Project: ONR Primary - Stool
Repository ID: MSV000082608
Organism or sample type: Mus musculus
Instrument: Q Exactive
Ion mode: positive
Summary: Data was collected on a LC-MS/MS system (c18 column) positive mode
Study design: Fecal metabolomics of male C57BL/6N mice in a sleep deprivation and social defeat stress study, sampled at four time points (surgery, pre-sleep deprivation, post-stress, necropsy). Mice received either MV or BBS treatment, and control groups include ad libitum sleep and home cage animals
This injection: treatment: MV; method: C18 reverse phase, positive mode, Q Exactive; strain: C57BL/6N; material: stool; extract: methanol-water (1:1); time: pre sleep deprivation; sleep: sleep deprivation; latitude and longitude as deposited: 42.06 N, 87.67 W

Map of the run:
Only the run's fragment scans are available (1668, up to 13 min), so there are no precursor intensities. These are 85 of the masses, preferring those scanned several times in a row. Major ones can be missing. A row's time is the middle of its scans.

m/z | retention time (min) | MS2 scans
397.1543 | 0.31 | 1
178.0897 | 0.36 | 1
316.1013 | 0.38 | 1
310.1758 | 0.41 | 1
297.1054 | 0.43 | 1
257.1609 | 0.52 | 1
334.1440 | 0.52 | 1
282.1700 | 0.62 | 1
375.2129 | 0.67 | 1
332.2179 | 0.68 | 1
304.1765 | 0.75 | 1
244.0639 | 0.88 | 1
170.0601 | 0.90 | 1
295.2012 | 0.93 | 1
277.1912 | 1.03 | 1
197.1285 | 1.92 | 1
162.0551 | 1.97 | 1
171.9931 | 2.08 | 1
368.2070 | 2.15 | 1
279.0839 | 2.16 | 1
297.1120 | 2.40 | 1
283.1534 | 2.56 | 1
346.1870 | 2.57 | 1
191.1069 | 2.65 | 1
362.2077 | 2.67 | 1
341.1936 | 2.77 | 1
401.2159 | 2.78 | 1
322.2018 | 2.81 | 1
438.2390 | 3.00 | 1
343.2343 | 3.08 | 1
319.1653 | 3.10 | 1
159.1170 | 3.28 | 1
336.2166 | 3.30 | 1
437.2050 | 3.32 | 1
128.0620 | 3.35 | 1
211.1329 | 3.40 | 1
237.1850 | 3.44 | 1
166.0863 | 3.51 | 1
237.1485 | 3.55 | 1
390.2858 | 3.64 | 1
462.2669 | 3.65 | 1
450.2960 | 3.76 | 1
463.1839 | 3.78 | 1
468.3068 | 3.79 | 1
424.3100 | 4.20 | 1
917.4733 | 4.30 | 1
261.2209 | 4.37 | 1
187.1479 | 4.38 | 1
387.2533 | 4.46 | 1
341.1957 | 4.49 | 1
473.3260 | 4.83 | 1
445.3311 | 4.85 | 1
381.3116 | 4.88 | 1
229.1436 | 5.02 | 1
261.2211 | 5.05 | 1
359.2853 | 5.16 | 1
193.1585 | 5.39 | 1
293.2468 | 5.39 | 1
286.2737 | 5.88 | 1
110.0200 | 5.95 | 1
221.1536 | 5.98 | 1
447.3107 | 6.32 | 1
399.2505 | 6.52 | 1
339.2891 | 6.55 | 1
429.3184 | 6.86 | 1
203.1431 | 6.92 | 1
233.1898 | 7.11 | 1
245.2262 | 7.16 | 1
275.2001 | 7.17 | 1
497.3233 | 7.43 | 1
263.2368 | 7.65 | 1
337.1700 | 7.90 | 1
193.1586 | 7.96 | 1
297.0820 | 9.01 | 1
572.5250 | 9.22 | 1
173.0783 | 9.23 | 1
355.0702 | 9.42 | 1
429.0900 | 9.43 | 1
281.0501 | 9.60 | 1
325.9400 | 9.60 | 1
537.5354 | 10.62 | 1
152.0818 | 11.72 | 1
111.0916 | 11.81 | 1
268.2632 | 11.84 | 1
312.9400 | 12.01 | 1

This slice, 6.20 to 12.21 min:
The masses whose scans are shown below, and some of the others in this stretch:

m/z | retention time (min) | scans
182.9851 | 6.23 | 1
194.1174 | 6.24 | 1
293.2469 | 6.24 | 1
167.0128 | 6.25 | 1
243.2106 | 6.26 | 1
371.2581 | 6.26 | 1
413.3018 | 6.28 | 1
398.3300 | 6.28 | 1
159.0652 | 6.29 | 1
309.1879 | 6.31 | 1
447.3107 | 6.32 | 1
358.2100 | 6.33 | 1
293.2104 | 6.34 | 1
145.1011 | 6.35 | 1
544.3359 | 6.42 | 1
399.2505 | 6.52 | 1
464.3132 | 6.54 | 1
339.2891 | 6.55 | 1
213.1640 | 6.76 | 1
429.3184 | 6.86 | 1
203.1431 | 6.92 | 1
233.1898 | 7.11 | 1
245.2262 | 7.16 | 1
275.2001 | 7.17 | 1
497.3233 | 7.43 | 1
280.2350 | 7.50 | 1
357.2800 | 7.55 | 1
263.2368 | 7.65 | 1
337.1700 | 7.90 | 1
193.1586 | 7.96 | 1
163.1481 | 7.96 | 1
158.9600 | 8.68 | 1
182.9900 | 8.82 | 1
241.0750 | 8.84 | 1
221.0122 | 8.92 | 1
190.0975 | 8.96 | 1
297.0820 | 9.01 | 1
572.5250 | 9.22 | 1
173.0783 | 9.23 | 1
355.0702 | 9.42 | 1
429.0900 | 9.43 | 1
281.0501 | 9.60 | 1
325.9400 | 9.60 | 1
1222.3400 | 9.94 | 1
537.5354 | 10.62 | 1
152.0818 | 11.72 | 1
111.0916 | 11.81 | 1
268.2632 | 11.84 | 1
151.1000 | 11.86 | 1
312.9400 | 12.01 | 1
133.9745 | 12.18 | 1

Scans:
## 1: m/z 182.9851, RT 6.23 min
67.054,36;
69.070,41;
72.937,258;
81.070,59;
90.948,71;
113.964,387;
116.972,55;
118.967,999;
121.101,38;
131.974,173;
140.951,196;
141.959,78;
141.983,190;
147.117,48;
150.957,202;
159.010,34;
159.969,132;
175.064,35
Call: Reads as inorganic or metal-containing ion. (p = 0.80)

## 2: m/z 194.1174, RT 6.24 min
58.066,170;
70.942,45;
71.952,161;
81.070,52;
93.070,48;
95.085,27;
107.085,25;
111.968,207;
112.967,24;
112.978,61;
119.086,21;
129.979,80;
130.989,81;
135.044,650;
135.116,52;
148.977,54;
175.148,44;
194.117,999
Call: Ion C11H16NO2+, likely [M]+ of C11H16NO2; structure open. (p = 0.79).
Annotated peaks:
58.066 C3H8N+ (loss of C8H8O2)
81.070 C6H9+ (loss of C5H7NO2)
93.070 C7H9+ (loss of C4H7NO2)
95.085 C7H11+ (loss of C4H5NO2)
135.044 C8H7O2+ (loss of C3H9N)
135.116 C10H15+ (loss of CHNO2)
194.117 precursor
Candidates for C11H16NO2 [M]+, with the chance of each:
0.48 (4-carboxyphenyl)methyl-trimethylazanium, C[N+](C)(C)Cc1ccc(C(=O)O)cc1
0.03 (3-carboxyphenyl)methyl-trimethylazanium, C[N+](C)(C)Cc1cccc(C(=O)O)c1
0.49 not listed

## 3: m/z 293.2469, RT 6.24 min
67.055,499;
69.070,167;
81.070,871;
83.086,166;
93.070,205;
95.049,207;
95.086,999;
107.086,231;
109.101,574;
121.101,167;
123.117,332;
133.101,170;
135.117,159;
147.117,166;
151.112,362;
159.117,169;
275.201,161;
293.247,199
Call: A weak lead: FA 18:3 methyl ester, C19H32O2, [M+H]+. (p = 0.83).
Annotated peaks:
67.055 C5H7+
69.070 C5H9+
81.070 C6H9+
83.086 C6H11+
93.070 C7H9+
95.049 C6H7O+ (loss of C13H26O)
95.086 C7H11+ (loss of C12H22O2)
107.086 C8H11+ (loss of C11H22O2)
109.101 C8H13+ (loss of C11H20O2)
121.101 C9H13+ (loss of C10H20O2)
123.117 C9H15+ (loss of C10H18O2)
133.101 C10H13+ (loss of C9H20O2)
135.117 C10H15+ (loss of C9H18O2)
147.117 C11H15+ (loss of C8H18O2)
151.112 C10H15O+ (loss of C9H18O)
159.117 C12H15+
293.247 precursor

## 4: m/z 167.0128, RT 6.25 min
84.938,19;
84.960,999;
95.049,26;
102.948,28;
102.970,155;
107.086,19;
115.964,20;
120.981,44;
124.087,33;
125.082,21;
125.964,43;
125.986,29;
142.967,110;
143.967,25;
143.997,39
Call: Reads as inorganic or metal-containing ion. (p = 0.80)

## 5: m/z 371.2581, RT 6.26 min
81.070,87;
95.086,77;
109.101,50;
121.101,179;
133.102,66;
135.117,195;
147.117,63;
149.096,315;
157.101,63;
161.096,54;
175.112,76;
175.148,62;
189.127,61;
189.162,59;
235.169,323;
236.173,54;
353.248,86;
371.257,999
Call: [M+H]+ of C24H34O3, probably 3-oxochola-4,6-dien-24-oate, CC(CCC(=O)O)C1CCC2C3C=CC4=CC(=O)CCC4(C)C3CCC12C. (p = 0.85). Likely class: Steroids and steroid derivatives.
Annotated peaks:
81.070 C6H9+
95.086 C7H11+
109.101 C8H13+
121.101 C9H13+
133.102 C10H13+
135.117 C10H15+
147.117 C11H15+
149.096 C10H13O+
157.101 C12H13+
161.096 C11H13O+
175.112 C12H15O+ (loss of C12H20O2)
175.148 C13H19+ (loss of C11H16O3)
189.127 C13H17O+ (loss of C11H18O2)
235.169 C15H23O2+ (loss of C9H12O)
353.248 C24H33O2+ (loss of H2O)
371.257 precursor
Candidates for C24H34O3 [M+H]+, with the chance of each:
0.85 3-oxochola-4,6-dien-24-oate, CC(CCC(=O)O)C1CCC2C3C=CC4=CC(=O)CCC4(C)C3CCC12C
0.15 not listed

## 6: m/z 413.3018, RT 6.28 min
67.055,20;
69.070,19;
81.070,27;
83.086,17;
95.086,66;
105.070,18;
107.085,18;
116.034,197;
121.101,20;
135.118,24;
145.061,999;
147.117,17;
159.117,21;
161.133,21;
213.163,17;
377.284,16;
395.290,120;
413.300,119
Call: Ion C22H41N2O5+, likely [M+H]+ of C22H40N2O5; structure open. (p = 0.71). Likely class: Carboxylic acids and derivatives. A better scan would help confirm this.
Annotated peaks:
95.086 C7H11+
116.034 C4H6NO3+
145.061 C5H9N2O3+
395.290 C22H39N2O4+ (loss of H2O)
413.300 precursor

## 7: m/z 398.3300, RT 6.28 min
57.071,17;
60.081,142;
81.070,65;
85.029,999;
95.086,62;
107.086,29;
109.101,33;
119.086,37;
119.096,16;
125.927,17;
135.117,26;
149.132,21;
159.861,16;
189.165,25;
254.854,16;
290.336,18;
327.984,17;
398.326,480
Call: Fragments with one fitting formula: 95.086 C7H11+, 85.029 C4H5O2+, 81.070 C6H9+, 60.081 C3H10N+. Often a marker: 85.029 (the acylcarnitine marker); isomers are possible.

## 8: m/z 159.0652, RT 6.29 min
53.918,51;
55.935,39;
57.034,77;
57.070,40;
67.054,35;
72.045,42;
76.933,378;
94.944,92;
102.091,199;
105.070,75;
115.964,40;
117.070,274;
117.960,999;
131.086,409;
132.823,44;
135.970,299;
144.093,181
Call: Reads as inorganic or metal-containing ion. A better scan would help confirm this. (p = 0.78)

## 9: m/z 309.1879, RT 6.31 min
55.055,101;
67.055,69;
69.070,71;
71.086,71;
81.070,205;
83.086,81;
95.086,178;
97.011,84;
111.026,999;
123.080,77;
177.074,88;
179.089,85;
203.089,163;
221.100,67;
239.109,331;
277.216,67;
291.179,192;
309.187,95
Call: Mass differences fit H2O to 291.179. Fragments with one fitting formula: 123.080 C8H11O+, 95.086 C7H11+, 83.086 C6H11+, 81.070 C6H9+, 71.086 C5H11+, 69.070 C5H9+, 67.055 C5H7+, 55.055 C4H7+.

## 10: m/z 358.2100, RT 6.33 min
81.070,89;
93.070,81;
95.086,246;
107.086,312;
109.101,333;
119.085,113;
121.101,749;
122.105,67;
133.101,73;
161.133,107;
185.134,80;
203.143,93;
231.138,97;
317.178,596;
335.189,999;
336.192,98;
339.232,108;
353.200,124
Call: Fragments with one fitting formula: 161.133 C12H17+, 133.101 C10H13+, 121.101 C9H13+, 119.085 C9H11+, 109.101 C8H13+, 107.086 C8H11+, 95.086 C7H11+, 93.070 C7H9+, 81.070 C6H9+.

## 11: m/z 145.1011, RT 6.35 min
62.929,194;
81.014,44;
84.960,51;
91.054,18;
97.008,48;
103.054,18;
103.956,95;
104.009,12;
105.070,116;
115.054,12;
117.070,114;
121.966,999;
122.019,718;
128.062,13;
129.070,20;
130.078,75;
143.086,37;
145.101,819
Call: Best ion formula, uncertain: C11H13+. Possibly formed in the source. Much of the strong signal is not assigned to this ion.

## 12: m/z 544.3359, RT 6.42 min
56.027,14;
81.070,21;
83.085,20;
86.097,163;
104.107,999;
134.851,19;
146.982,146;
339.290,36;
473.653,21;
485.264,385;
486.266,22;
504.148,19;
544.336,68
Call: [M+Na]+ of LPC 18:1, C26H52NO7P; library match, given at the level the spectrum supports. (lysophosphatidylcholine).
Annotated peaks:
81.070 C6H9+
83.085 C6H11+
86.097 C5H12N+
104.107 C5H14NO+
146.982 C2H5NaO4P+
339.290 C21H39O3+
485.264 C23H43NaO7P+ (loss of C3H9N)
544.336 precursor

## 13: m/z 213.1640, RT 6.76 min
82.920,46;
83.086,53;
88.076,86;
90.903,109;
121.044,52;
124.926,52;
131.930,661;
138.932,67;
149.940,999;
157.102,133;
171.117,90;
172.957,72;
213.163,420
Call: Best ion formula, uncertain: C16H21+. Possibly formed in the source. Much of the strong signal is not assigned to this ion.

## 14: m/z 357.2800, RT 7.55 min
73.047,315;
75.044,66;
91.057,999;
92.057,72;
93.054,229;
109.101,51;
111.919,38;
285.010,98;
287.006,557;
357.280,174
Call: Fragments with one fitting formula: 109.101 C8H13+, 93.054 C3H9O3+, 75.044 C3H7O2+.

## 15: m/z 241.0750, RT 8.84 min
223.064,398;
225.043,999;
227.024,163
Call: Reads as siloxane background ion. (p = 0.95)

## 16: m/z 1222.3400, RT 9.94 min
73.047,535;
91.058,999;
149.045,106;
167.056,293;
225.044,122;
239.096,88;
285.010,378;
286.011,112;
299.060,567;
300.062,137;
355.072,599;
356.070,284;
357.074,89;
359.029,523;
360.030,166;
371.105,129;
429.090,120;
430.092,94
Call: Reads as siloxane background ion. (p = 0.95)

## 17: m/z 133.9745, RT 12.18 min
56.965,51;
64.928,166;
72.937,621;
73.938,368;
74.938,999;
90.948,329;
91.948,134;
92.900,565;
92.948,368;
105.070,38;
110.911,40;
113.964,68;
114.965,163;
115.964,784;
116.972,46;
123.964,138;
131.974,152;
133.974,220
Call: Reads as inorganic or metal-containing ion. (p = 0.80)

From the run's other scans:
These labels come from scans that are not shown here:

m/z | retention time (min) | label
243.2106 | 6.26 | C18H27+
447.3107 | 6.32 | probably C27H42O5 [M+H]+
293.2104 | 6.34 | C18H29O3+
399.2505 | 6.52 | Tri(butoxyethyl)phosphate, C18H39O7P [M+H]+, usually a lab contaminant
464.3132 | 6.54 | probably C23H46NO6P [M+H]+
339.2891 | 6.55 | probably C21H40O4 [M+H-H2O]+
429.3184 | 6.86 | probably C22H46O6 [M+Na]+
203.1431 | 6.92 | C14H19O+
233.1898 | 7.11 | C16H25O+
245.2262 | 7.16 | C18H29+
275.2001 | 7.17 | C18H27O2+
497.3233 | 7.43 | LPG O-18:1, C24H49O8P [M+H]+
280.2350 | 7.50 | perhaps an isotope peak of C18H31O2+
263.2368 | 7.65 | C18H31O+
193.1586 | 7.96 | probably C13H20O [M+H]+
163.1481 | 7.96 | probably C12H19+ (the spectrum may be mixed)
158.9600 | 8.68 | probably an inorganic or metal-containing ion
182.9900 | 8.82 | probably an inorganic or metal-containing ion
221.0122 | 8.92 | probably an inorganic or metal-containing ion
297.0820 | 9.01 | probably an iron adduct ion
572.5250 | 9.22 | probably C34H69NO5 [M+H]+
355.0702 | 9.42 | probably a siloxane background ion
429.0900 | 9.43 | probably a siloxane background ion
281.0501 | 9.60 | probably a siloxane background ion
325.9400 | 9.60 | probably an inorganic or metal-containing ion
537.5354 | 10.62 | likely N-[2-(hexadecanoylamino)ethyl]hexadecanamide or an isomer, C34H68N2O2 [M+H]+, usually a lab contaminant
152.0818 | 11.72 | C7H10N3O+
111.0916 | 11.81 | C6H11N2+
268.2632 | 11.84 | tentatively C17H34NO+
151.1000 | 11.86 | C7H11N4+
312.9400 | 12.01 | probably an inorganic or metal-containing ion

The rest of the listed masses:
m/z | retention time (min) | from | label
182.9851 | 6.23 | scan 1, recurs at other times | probably an inorganic or metal-containing ion (perhaps background, or a peak's tail)
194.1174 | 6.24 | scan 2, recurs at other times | probably C11H16NO2 [M]+ (perhaps background, or a peak's tail)
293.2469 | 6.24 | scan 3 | tentatively FA 18:3 methyl ester, C19H32O2 [M+H]+
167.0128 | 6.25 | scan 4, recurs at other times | probably an inorganic or metal-containing ion (perhaps background, or a peak's tail)
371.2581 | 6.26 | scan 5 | likely 3-oxochola-4,6-dien-24-oate, C24H34O3 [M+H]+
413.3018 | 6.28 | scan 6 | probably C22H40N2O5 [M+H]+
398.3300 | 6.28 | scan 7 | unassigned
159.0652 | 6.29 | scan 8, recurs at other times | probably an inorganic or metal-containing ion (perhaps background, or a peak's tail)
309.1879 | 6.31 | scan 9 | unassigned
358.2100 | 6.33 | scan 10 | unassigned
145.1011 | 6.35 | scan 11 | tentatively C11H13+ (the spectrum may be mixed)
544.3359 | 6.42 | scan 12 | putatively LPC 18:1, C26H52NO7P [M+Na]+
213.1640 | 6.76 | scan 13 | tentatively C16H21+ (the spectrum may be mixed)
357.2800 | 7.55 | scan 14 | unassigned
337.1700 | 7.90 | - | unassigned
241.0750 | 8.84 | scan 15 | probably a siloxane background ion
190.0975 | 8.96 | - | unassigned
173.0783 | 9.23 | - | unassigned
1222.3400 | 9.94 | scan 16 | probably a siloxane background ion
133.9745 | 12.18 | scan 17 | probably an inorganic or metal-containing ion